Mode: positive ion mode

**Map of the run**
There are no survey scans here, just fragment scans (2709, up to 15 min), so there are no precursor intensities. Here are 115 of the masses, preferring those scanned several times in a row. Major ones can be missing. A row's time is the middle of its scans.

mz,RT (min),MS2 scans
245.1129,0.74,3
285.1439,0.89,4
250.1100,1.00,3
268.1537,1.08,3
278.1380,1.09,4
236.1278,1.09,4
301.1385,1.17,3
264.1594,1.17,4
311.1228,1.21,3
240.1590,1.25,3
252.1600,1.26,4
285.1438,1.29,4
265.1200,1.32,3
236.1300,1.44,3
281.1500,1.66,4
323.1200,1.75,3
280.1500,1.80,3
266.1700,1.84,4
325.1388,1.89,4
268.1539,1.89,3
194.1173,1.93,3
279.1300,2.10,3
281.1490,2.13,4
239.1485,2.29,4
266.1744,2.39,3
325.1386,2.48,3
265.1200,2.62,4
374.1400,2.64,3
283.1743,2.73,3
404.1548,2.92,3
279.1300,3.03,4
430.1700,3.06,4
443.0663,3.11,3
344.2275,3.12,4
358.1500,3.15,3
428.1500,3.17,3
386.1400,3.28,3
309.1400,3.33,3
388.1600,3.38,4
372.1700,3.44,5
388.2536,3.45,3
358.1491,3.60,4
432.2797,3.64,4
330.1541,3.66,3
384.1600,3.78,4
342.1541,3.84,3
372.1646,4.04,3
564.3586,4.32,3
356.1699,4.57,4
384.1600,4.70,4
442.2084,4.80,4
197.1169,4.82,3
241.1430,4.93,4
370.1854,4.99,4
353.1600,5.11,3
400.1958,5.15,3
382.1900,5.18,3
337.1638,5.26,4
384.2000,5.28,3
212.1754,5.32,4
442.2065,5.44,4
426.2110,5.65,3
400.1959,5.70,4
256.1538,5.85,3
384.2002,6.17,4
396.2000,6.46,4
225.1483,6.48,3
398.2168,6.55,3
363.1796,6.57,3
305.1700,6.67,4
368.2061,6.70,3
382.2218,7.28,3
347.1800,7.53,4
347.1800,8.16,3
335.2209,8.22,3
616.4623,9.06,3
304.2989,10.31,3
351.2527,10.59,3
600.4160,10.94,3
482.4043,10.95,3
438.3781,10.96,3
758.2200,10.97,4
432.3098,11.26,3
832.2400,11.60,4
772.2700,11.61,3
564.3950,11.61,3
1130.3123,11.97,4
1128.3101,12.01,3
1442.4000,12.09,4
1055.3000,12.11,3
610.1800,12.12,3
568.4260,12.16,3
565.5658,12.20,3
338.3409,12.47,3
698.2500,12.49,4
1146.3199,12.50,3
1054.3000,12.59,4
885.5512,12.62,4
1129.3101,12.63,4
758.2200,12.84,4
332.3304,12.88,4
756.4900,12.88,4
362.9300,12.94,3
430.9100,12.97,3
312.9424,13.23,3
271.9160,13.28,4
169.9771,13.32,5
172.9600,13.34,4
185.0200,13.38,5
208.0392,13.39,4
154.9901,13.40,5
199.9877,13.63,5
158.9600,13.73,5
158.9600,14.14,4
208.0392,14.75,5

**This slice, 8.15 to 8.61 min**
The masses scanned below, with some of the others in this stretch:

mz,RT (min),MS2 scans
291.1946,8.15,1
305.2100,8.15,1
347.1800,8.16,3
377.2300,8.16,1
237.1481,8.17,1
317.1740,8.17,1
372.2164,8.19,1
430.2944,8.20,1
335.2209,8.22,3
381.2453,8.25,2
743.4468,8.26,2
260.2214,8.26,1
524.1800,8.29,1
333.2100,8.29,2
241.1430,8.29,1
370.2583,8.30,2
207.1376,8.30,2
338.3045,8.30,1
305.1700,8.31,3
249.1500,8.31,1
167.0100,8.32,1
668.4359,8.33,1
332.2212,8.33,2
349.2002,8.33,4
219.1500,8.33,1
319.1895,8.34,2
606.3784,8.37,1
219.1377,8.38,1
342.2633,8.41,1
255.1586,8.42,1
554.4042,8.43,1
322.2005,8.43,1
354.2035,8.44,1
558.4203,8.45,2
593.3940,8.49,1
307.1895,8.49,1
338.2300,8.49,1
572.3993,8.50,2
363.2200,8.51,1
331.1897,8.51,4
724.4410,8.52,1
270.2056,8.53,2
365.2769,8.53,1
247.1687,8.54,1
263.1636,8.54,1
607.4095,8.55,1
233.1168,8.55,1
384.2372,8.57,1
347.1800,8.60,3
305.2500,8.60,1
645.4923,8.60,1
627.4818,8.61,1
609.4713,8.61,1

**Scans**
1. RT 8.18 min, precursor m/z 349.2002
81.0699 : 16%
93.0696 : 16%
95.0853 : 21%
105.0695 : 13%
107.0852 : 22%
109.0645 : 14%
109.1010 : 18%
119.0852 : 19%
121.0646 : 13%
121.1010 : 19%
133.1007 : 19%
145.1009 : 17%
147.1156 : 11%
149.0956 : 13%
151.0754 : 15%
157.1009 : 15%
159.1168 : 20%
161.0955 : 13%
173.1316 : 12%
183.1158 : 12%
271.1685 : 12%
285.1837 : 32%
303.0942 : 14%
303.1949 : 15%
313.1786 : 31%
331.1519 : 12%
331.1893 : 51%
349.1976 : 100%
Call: Likely formula C20H28O5 ([M+H]+, ion C20H29O5+).
Peak assignments:
  349.1976 C20H29O5+ (precursor)
  331.1893 C20H27O4+
  313.1786 C20H25O3+
  303.1949 C19H27O3+
  285.1837 C19H25O2+
  271.1685 C18H23O2+
  183.1158 C14H15+
  173.1316 C13H17+
  161.0955 C11H13O+
  159.1168 C12H15+
  157.1009 C12H13+
  151.0754 C9H11O2+
  149.0956 C10H13O+
  147.1156 C11H15+
  121.0646 C8H9O+
  119.0852 C9H11+
  109.1010 C8H13+
  109.0645 C7H9O+
  107.0852 C8H11+
  105.0695 C8H9+
  95.0853 C7H11+
  93.0696 C7H9+
  81.0699 C6H9+

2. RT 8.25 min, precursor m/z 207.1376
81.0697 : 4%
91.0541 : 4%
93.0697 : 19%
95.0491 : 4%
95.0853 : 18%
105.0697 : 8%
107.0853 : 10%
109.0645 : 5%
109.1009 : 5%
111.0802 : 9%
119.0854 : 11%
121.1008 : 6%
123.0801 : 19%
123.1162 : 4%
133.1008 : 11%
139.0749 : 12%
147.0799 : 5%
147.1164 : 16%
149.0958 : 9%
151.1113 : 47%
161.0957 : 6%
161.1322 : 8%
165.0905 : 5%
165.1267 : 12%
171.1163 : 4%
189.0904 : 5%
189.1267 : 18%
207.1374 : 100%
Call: The ion is C13H19O2+.
Peak assignments:
  207.1374 C13H19O2+ (precursor)
  189.1267 C13H17O+
  171.1163 C13H15+
  165.1267 C11H17O+
  165.0905 C10H13O2+
  161.1322 C12H17+
  161.0957 C11H13O+
  151.1113 C10H15O+
  149.0958 C10H13O+
  147.1164 C11H15+
  147.0799 C10H11O+
  139.0749 C8H11O2+
  123.1162 C9H15+
  123.0801 C8H11O+
  119.0854 C9H11+
  111.0802 C7H11O+
  109.1009 C8H13+
  109.0645 C7H9O+
  107.0853 C8H11+
  105.0697 C8H9+
  95.0853 C7H11+
  95.0491 C6H7O+
  93.0697 C7H9+
  91.0541 C7H7+
  81.0697 C6H9+

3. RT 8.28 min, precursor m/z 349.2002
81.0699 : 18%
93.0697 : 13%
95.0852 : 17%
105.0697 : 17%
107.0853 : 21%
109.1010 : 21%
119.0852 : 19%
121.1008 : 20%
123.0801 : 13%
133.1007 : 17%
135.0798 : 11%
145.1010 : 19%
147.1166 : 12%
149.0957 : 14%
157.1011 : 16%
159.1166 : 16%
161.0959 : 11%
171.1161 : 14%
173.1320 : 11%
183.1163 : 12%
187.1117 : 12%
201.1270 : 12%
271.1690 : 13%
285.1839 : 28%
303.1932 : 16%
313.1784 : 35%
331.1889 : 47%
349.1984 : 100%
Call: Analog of 3,8,12,16-tetramethyl-7,18-dioxatricyclo[13.3.0.06,8]octadeca-2,11,15-trien-17-one (CC1=CCCC2(C)OC2CCC(C)=CC2OC(=O)C(C)=C2CC1); mass difference +31.9898, +O2. That gives C20H28O5 ([M+H]+). The formula is firmer than the structure.
Peak assignments:
  349.1984 C20H29O5+ (precursor)
  331.1889 C20H27O4+
  313.1784 C20H25O3+
  285.1839 C19H25O2+
  201.1270 C14H17O+
  183.1163 C14H15+
  173.1320 C13H17+
  171.1161 C13H15+
  161.0959 C11H13O+
  159.1166 C12H15+
  157.1011 C12H13+
  149.0957 C10H13O+
  147.1166 C11H15+
  135.0798 C9H11O+
  119.0852 C9H11+
  109.1010 C8H13+
  107.0853 C8H11+
  105.0697 C8H9+
  95.0852 C7H11+
  93.0697 C7H9+
  81.0699 C6H9+

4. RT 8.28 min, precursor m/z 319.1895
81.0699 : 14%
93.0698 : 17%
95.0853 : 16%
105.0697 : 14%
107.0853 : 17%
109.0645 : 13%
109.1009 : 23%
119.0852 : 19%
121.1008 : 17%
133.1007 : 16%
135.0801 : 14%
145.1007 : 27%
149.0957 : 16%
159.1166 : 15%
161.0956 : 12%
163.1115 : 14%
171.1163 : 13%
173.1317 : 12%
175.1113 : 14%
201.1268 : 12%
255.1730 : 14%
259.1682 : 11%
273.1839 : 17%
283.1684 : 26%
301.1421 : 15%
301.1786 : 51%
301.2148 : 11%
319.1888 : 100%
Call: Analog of parthenolide (C=C1C(=O)OC2C1CCC(C)=CCCC1(C)OC21); mass difference +70.0419, +C4H6O. So [M+H]+ of C19H26O4. The link is tentative.
Peak assignments:
  319.1888 C19H27O4+ (precursor)
  301.1786 C19H25O3+
  283.1684 C19H23O2+
  273.1839 C18H25O2+
  259.1682 C17H23O2+
  255.1730 C18H23O+
  201.1268 C14H17O+
  175.1113 C12H15O+
  171.1163 C13H15+
  163.1115 C11H15O+
  161.0956 C11H13O+
  159.1166 C12H15+
  149.0957 C10H13O+
  119.0852 C9H11+
  109.1009 C8H13+
  109.0645 C7H9O+
  107.0853 C8H11+
  105.0697 C8H9+
  95.0853 C7H11+
  93.0698 C7H9+
  81.0699 C6H9+

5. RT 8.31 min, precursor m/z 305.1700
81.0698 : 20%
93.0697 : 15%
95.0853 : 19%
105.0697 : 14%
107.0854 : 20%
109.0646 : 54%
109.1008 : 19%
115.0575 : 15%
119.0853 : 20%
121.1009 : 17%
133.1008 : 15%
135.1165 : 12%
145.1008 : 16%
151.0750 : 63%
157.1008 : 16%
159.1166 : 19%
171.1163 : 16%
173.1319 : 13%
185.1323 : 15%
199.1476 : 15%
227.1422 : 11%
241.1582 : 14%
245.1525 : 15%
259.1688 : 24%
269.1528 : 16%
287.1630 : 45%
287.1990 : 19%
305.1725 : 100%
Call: Probably not a sample metabolite as such: calcium adduct ion, CaC13H31NO2S+.

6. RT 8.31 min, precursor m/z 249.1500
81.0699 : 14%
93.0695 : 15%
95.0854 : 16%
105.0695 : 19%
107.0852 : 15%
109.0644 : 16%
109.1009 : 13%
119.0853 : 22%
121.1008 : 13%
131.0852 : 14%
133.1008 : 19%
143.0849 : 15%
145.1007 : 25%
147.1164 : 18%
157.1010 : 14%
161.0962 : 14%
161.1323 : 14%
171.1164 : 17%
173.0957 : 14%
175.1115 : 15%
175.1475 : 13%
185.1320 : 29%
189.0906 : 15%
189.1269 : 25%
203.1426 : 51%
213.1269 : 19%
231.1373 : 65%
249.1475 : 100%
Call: The ion is C15H21O3+. Class: Prenol lipids.
Possible structures for C15H20O3 [M+H]+ (probability):
  Damsin, C=C1C(=O)OC2C1CCC(C)C1CCC(=O)C12C, p=0.09
  parthenolide, C=C1C(=O)OC2C1CCC(C)=CCCC1(C)OC21, p=0.08
  none of these, p=0.83
Peak assignments:
  249.1475 C15H21O3+ (precursor)
  231.1373 C15H19O2+
  213.1269 C15H17O+
  203.1426 C14H19O+
  189.1269 C13H17O+
  189.0906 C12H13O2+
  185.1320 C14H17+
  175.1475 C13H19+
  175.1115 C12H15O+
  173.0957 C12H13O+
  171.1164 C13H15+
  161.1323 C12H17+
  161.0962 C11H13O+
  157.1010 C12H13+
  147.1164 C11H15+
  143.0849 C11H11+
  131.0852 C10H11+
  119.0853 C9H11+
  109.1009 C8H13+
  109.0644 C7H9O+
  107.0852 C8H11+
  105.0695 C8H9+
  95.0854 C7H11+
  93.0695 C7H9+
  81.0699 C6H9+

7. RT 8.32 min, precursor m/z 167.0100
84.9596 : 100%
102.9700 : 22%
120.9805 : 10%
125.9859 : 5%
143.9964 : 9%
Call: Probably not a sample metabolite as such: calcium adduct ion, CaC3H8N2O2Na+.

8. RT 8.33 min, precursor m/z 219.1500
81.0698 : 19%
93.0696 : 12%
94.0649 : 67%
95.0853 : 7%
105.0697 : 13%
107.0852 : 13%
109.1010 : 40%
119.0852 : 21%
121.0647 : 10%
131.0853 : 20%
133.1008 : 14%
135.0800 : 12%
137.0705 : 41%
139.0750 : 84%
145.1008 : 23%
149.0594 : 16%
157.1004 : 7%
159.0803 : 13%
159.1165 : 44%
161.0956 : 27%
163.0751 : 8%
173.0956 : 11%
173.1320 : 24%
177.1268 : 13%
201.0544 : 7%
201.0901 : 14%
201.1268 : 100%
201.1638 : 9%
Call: Small ions: 173.1320 C13H17+, 159.1165 C12H15+, 157.1004 C12H13+, 137.0705 C7H9N2O+, 135.0800 C9H11O+, 131.0853 C10H11+, 121.0647 C8H9O+, 119.0852 C9H11+, 109.1010 C8H13+, 107.0852 C8H11+, 105.0697 C8H9+, 95.0853 C7H11+, 94.0649 C6H8N+, 93.0696 C7H9+, 81.0698 C6H9+.

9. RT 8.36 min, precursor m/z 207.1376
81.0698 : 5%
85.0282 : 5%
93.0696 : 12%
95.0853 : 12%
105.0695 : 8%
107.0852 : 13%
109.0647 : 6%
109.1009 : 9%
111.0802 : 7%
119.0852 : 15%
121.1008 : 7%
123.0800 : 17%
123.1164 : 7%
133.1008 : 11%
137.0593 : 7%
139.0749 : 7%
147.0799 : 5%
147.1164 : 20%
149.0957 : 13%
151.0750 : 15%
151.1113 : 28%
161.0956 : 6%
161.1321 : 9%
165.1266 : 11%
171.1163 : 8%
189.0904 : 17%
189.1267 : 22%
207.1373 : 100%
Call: The ion is C13H19O2+.
Possible structures for C13H18O2 [M+H]+ (probability):
  4-Oxo-b-ionone, CC(=O)C=CC1=C(C)C(=O)CCC1(C)C, p=0.04
  3,5,5-trimethyl-4-[(E)-3-oxobut-1-enyl]cyclohex-2-en-1-one, CC(=O)C=CC1C(C)=CC(=O)CC1(C)C, p=0.04
  CC1=CCC2(O1)C(C)=CC(=O)CC2(C)C, p=0.04
  none of these, p=0.88
Peak assignments:
  207.1373 C13H19O2+ (precursor)
  189.1267 C13H17O+
  171.1163 C13H15+
  165.1266 C11H17O+
  161.1321 C12H17+
  161.0956 C11H13O+
  151.1113 C10H15O+
  151.0750 C9H11O2+
  149.0957 C10H13O+
  147.1164 C11H15+
  147.0799 C10H11O+
  139.0749 C8H11O2+
  137.0593 C8H9O2+
  123.1164 C9H15+
  123.0800 C8H11O+
  119.0852 C9H11+
  111.0802 C7H11O+
  109.1009 C8H13+
  109.0647 C7H9O+
  107.0852 C8H11+
  105.0695 C8H9+
  95.0853 C7H11+
  93.0696 C7H9+
  85.0282 C4H5O2+
  81.0698 C6H9+

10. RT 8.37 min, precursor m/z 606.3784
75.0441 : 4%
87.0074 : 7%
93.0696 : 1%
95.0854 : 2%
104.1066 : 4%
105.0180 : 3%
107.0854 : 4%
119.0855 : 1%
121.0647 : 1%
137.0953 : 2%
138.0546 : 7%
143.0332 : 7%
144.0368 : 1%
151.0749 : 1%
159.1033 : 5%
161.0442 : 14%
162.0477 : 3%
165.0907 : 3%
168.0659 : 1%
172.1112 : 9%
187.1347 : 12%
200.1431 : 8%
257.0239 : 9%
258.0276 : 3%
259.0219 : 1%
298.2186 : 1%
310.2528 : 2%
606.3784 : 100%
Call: Small ions: 172.1112 C12H14N+, 161.0442 C6H9O5+, 138.0546 C7H8NO2+, 121.0647 C8H9O+, 119.0855 C9H11+, 107.0854 C8H11+, 105.0180 C3H5O4+, 104.1066 C5H14NO+, 95.0854 C7H11+, 93.0696 C7H9+, 87.0074 C3H3O3+, 75.0441 C3H7O2+. Possible markers: 104.1066 (choline).

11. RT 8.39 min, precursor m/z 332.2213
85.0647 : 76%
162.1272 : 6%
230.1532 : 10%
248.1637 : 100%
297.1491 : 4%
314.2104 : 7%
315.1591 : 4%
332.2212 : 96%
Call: The ion is C20H30NO3+.
Peak assignments:
  332.2212 C20H30NO3+ (precursor)
  314.2104 C20H28NO2+
  248.1637 C15H22NO2+
  230.1532 C15H20NO+
  162.1272 C11H16N+
  85.0647 C5H9O+

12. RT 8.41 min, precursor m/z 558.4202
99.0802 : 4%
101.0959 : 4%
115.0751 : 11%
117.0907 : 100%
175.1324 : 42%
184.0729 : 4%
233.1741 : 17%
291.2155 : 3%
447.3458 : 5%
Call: [M+NH4]+ of C27H56O10; best candidate, uncertain: PPG (9), CC(O)COC(C)COC(C)COC(C)COC(C)COC(C)COC(C)COC(C)COC(C)CO. Class: Organooxygen compounds.
Possible structures for C27H56O10 [M+NH4]+ (probability):
  PPG (9), CC(O)COC(C)COC(C)COC(C)COC(C)COC(C)COC(C)COC(C)COC(C)CO, p=0.67
  none of these, p=0.33
Peak assignments:
  233.1741 C12H25O4+
  175.1324 C9H19O3+
  117.0907 C6H13O2+
  115.0751 C6H11O2+
  101.0959 C6H13O+
  99.0802 C6H11O+

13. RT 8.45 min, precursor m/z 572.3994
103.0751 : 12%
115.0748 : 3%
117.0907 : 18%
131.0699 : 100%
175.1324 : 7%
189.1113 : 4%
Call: Likely formula C27H54O11 ([M+NH4]+, ion C27H58NO11+). Class: Organooxygen compounds.
Possible structures for C27H54O11 [M+NH4]+ (probability):
  CC(O)COC(C)COC(C)COC(C)COC(C)COC(C)COC(C)COC(C)COC(C)C(=O)O (in silico), p=0.21
  CC(O)COC(C)COC(C)COC(C)C(=O)OC(C)COC(C)COC(C)COC(C)COC(C)CO, p=0.06
  CC(O)COC(C)COC(C)COC(C)COC(C)COC(C)COC(C)COC(C)COCCC(=O)O, p=0.04
  none of these, p=0.69
Peak assignments:
  189.1113 C9H17O4+
  175.1324 C9H19O3+
  131.0699 C6H11O3+
  117.0907 C6H13O2+
  103.0751 C5H11O2+

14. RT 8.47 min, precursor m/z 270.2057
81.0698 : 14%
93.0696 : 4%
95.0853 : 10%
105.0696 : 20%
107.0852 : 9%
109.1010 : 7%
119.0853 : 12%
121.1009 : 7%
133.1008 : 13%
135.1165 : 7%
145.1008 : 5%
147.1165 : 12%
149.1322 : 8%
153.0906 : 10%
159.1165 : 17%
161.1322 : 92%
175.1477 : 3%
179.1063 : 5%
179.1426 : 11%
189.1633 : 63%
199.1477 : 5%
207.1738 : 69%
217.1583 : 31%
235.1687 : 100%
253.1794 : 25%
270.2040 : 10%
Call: Likely formula C15H24O3 ([M+NH4]+, ion C15H28NO3+). Class: Prenol lipids.
Peak assignments:
  270.2040 C15H28NO3+ (precursor)
  253.1794 C15H25O3+
  235.1687 C15H23O2+
  217.1583 C15H21O+
  207.1738 C14H23O+
  199.1477 C15H19+
  189.1633 C14H21+
  179.1426 C12H19O+
  161.1322 C12H17+
  159.1165 C12H15+
  153.0906 C9H13O2+
  149.1322 C11H17+
  147.1165 C11H15+
  135.1165 C10H15+
  119.0853 C9H11+
  109.1010 C8H13+
  107.0852 C8H11+
  105.0696 C8H9+
  95.0853 C7H11+
  81.0698 C6H9+

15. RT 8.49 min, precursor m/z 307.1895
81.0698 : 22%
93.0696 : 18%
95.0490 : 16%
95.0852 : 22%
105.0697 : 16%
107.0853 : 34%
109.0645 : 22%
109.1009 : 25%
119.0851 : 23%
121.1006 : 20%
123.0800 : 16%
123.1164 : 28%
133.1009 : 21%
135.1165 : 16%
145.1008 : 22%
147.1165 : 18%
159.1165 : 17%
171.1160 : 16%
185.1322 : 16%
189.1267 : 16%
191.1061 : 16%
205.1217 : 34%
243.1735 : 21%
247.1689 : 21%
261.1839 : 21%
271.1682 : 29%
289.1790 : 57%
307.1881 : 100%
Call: Tentative composition C18H27O4+.
Peak assignments:
  307.1881 C18H27O4+ (precursor)
  289.1790 C18H25O3+
  271.1682 C18H23O2+
  261.1839 C17H25O2+
  247.1689 C16H23O2+
  243.1735 C17H23O+
  205.1217 C13H17O2+
  191.1061 C12H15O2+
  189.1267 C13H17O+
  185.1322 C14H17+
  171.1160 C13H15+
  159.1165 C12H15+
  147.1165 C11H15+
  135.1165 C10H15+
  123.1164 C9H15+
  123.0800 C8H11O+
  119.0851 C9H11+
  109.1009 C8H13+
  109.0645 C7H9O+
  107.0853 C8H11+
  105.0697 C8H9+
  95.0852 C7H11+
  95.0490 C6H7O+
  93.0696 C7H9+
  81.0698 C6H9+

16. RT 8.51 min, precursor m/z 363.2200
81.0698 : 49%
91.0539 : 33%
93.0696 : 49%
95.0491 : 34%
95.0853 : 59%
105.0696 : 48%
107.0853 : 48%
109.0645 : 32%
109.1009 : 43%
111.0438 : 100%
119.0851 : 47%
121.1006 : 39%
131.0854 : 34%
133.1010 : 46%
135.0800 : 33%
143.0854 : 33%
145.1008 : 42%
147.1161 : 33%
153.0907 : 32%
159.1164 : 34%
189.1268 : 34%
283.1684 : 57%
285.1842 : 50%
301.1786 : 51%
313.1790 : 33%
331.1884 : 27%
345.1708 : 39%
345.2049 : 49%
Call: Small ions: 159.1164 C12H15+, 147.1161 C11H15+, 143.0854 C11H11+, 135.0800 C9H11O+, 131.0854 C10H11+, 119.0851 C9H11+, 111.0438 C6H7O2+, 109.1009 C8H13+, 109.0645 C7H9O+, 107.0853 C8H11+, 105.0696 C8H9+, 95.0853 C7H11+, 95.0491 C6H7O+, 93.0696 C7H9+, 91.0539 C7H7+, 81.0698 C6H9+. Possible markers: 91.0539 (benzyl or tropylium).

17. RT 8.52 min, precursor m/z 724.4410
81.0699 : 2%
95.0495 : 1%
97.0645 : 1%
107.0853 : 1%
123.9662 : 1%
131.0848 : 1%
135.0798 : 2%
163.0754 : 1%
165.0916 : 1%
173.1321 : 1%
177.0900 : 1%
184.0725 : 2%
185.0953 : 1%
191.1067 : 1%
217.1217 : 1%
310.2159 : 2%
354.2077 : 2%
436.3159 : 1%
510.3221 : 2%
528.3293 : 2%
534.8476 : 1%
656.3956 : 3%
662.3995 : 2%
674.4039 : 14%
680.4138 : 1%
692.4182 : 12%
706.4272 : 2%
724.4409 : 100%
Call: Small ions: 173.1321 C13H17+, 131.0848 C10H11+, 107.0853 C8H11+, 97.0645 C6H9O+, 95.0495 C6H7O+, 81.0699 C6H9+.

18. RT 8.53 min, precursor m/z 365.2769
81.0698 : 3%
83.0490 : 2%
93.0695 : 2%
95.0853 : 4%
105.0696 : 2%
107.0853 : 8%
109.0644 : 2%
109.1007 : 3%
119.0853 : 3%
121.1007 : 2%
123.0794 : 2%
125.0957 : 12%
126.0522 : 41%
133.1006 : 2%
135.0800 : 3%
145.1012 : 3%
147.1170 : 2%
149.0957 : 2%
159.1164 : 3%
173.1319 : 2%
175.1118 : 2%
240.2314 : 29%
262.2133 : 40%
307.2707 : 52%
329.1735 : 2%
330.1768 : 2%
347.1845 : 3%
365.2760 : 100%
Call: [M+Na]+ of C19H38N2O3; probably Lauramidopropyl betaine, CCCCCCCCCCCC(=O)NCCC[N+](C)(C)CC(=O)[O-] or a near isomer. Class: Carboxylic acids and derivatives.
Peak assignments:
  365.2760 C19H38N2NaO3+ (precursor)
  307.2707 C17H36N2NaO+
  262.2133 C15H29NNaO+
  240.2314 C15H30NO+
  159.1164 C12H15+
  135.0800 C9H11O+
  126.0522 C4H9NNaO2+
  125.0957 C8H13O+
  119.0853 C9H11+
  109.1007 C8H13+
  107.0853 C8H11+
  95.0853 C7H11+
  93.0695 C7H9+
  81.0698 C6H9+

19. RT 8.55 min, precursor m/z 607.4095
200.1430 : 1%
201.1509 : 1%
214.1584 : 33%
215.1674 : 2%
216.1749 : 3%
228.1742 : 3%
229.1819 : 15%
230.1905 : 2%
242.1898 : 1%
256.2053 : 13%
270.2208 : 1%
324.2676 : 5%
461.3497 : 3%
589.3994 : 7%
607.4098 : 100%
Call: Mass differences fit H2O to 589.3994. Candidate ion formulas, none certain: C37H55N2O5+ 0.85. The first would be C37H54N2O5 as [M+H]+. If C37H55N2O5+: peaks explained: 589.3994 C37H53N2O4+, 461.3497 C31H45N2O+, 324.2676 C23H34N+, 256.2053 C18H26N+, 230.1905 C16H24N+, 228.1742 C16H22N+, 216.1749 C15H22N+, 214.1584 C15H20N+, 200.1430 C14H18N+.

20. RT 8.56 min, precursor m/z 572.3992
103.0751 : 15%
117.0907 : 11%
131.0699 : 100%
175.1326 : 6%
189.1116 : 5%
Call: Likely formula C27H54O11 ([M+NH4]+, ion C27H58NO11+). Class: Organooxygen compounds.
Possible structures for C27H54O11 [M+NH4]+ (probability):
  CC(O)COC(C)COC(C)COC(C)COC(C)COC(C)COC(C)COC(C)COC(C)C(=O)O (in silico), p=0.21
  CC(O)COC(C)COC(C)COC(C)C(=O)OC(C)COC(C)COC(C)COC(C)COC(C)CO, p=0.06
  CC(O)COC(C)COC(C)COC(C)COC(C)COC(C)COC(C)COC(C)COCCC(=O)O, p=0.04
  none of these, p=0.69
Peak assignments:
  189.1116 C9H17O4+
  175.1326 C9H19O3+
  131.0699 C6H11O3+
  117.0907 C6H13O2+
  103.0751 C5H11O2+

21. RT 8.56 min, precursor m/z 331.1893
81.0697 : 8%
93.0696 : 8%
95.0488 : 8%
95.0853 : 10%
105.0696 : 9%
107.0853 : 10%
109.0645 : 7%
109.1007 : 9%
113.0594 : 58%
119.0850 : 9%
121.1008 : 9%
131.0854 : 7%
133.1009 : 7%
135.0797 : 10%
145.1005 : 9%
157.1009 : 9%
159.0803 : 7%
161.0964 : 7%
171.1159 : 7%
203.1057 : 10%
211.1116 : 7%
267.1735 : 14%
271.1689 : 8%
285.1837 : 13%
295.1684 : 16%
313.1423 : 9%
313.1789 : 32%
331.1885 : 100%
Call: The ion is C20H27O4+.
Peak assignments:
  331.1885 C20H27O4+ (precursor)
  313.1789 C20H25O3+
  295.1684 C20H23O2+
  285.1837 C19H25O2+
  271.1689 C18H23O2+
  267.1735 C19H23O+
  211.1116 C15H15O+
  203.1057 C13H15O2+
  171.1159 C13H15+
  161.0964 C11H13O+
  159.0803 C11H11O+
  157.1009 C12H13+
  135.0797 C9H11O+
  131.0854 C10H11+
  119.0850 C9H11+
  113.0594 C6H9O2+
  109.1007 C8H13+
  109.0645 C7H9O+
  107.0853 C8H11+
  105.0696 C8H9+
  95.0853 C7H11+
  95.0488 C6H7O+
  93.0696 C7H9+
  81.0697 C6H9+

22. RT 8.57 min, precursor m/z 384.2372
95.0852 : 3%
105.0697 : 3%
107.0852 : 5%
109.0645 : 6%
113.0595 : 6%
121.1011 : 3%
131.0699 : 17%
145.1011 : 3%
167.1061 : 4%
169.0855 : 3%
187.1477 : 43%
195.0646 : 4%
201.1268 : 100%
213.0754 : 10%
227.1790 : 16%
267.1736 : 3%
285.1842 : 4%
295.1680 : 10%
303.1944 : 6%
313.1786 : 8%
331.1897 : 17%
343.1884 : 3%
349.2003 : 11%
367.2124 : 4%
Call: Likely formula C20H30O6 ([M+NH4]+, ion C20H34NO6+).
Peak assignments:
  349.2003 C20H29O5+
  331.1897 C20H27O4+
  313.1786 C20H25O3+
  303.1944 C19H27O3+
  295.1680 C20H23O2+
  227.1790 C17H23+
  213.0754 C10H13O5+
  201.1268 C14H17O+
  187.1477 C14H19+
  167.1061 C10H15O2+
  131.0699 C6H11O3+
  113.0595 C6H9O2+
  109.0645 C7H9O+
  107.0852 C8H11+

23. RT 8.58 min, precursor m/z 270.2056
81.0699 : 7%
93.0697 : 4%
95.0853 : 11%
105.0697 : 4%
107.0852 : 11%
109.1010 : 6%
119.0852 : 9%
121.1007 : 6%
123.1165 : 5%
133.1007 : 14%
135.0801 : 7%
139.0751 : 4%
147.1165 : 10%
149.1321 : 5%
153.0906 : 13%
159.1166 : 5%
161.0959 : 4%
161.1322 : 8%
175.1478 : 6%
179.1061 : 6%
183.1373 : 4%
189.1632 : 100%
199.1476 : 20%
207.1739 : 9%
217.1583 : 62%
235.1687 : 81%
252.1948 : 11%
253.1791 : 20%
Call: Likely formula C15H24O3 ([M+NH4]+, ion C15H28NO3+). Class: Prenol lipids.
Peak assignments:
  253.1791 C15H25O3+
  252.1948 C15H26NO2+
  235.1687 C15H23O2+
  217.1583 C15H21O+
  207.1739 C14H23O+
  199.1476 C15H19+
  189.1632 C14H21+
  175.1478 C13H19+
  161.1322 C12H17+
  159.1166 C12H15+
  153.0906 C9H13O2+
  149.1321 C11H17+
  147.1165 C11H15+
  135.0801 C9H11O+
  123.1165 C9H15+
  119.0852 C9H11+
  109.1010 C8H13+
  107.0852 C8H11+
  95.0853 C7H11+
  93.0697 C7H9+
  81.0699 C6H9+

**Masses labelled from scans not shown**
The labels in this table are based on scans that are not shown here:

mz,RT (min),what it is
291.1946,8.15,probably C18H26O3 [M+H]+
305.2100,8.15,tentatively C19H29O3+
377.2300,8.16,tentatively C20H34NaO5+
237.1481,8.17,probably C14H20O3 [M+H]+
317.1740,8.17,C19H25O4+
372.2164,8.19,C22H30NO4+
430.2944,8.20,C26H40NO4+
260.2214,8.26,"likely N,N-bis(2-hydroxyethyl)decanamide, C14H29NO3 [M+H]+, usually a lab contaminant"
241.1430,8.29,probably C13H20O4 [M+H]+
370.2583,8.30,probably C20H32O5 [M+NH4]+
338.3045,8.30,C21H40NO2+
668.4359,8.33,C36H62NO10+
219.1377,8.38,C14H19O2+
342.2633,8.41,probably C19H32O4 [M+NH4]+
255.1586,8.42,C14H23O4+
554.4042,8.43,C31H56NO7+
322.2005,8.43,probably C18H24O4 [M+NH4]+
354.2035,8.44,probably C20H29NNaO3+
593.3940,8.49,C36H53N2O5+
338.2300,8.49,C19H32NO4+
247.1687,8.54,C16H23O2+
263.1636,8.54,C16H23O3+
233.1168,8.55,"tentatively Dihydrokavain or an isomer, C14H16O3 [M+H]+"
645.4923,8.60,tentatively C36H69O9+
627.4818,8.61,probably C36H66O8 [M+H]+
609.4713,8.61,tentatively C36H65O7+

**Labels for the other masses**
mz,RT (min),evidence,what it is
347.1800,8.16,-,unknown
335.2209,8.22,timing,probably [M+H-H2O]+ of the molecule that gives 370.2583 (C20H32O5)
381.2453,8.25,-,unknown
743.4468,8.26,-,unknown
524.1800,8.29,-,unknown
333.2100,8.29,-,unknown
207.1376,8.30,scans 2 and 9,C13H19O2+
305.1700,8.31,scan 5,probably a calcium adduct ion
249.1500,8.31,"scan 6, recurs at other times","C15H21O3+ (perhaps background, or a peak's tail)"
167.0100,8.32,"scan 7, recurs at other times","probably a calcium adduct ion (perhaps background, or a peak's tail)"
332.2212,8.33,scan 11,C20H30NO3+
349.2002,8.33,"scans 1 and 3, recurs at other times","probably C20H28O5 [M+H]+ (perhaps background, or a peak's tail)"
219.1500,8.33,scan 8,unknown
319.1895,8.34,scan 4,probably C19H26O4 [M+H]+
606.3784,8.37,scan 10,unknown
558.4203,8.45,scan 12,"tentatively PPG (9), C27H56O10 [M+NH4]+, usually a lab contaminant"
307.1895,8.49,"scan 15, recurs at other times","tentatively C18H27O4+ (perhaps background, or a peak's tail)"
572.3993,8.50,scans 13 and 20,probably C27H54O11 [M+NH4]+
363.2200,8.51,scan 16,unknown
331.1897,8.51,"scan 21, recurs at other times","C20H27O4+ (perhaps background, or a peak's tail)"
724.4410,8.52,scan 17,unknown
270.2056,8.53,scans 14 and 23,probably C15H24O3 [M+NH4]+
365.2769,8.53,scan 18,"likely Lauramidopropyl betaine or an isomer, C19H38N2O3 [M+Na]+, usually a lab contaminant"
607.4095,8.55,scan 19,unknown
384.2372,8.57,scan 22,probably C20H30O6 [M+NH4]+
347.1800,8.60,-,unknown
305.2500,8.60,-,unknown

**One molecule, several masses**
- At 8.30 min, 2 masses probably come from one molecule, C20H32O5: 370.2583 [M+NH4]+ and 335.2209 [M+H-H2O]+.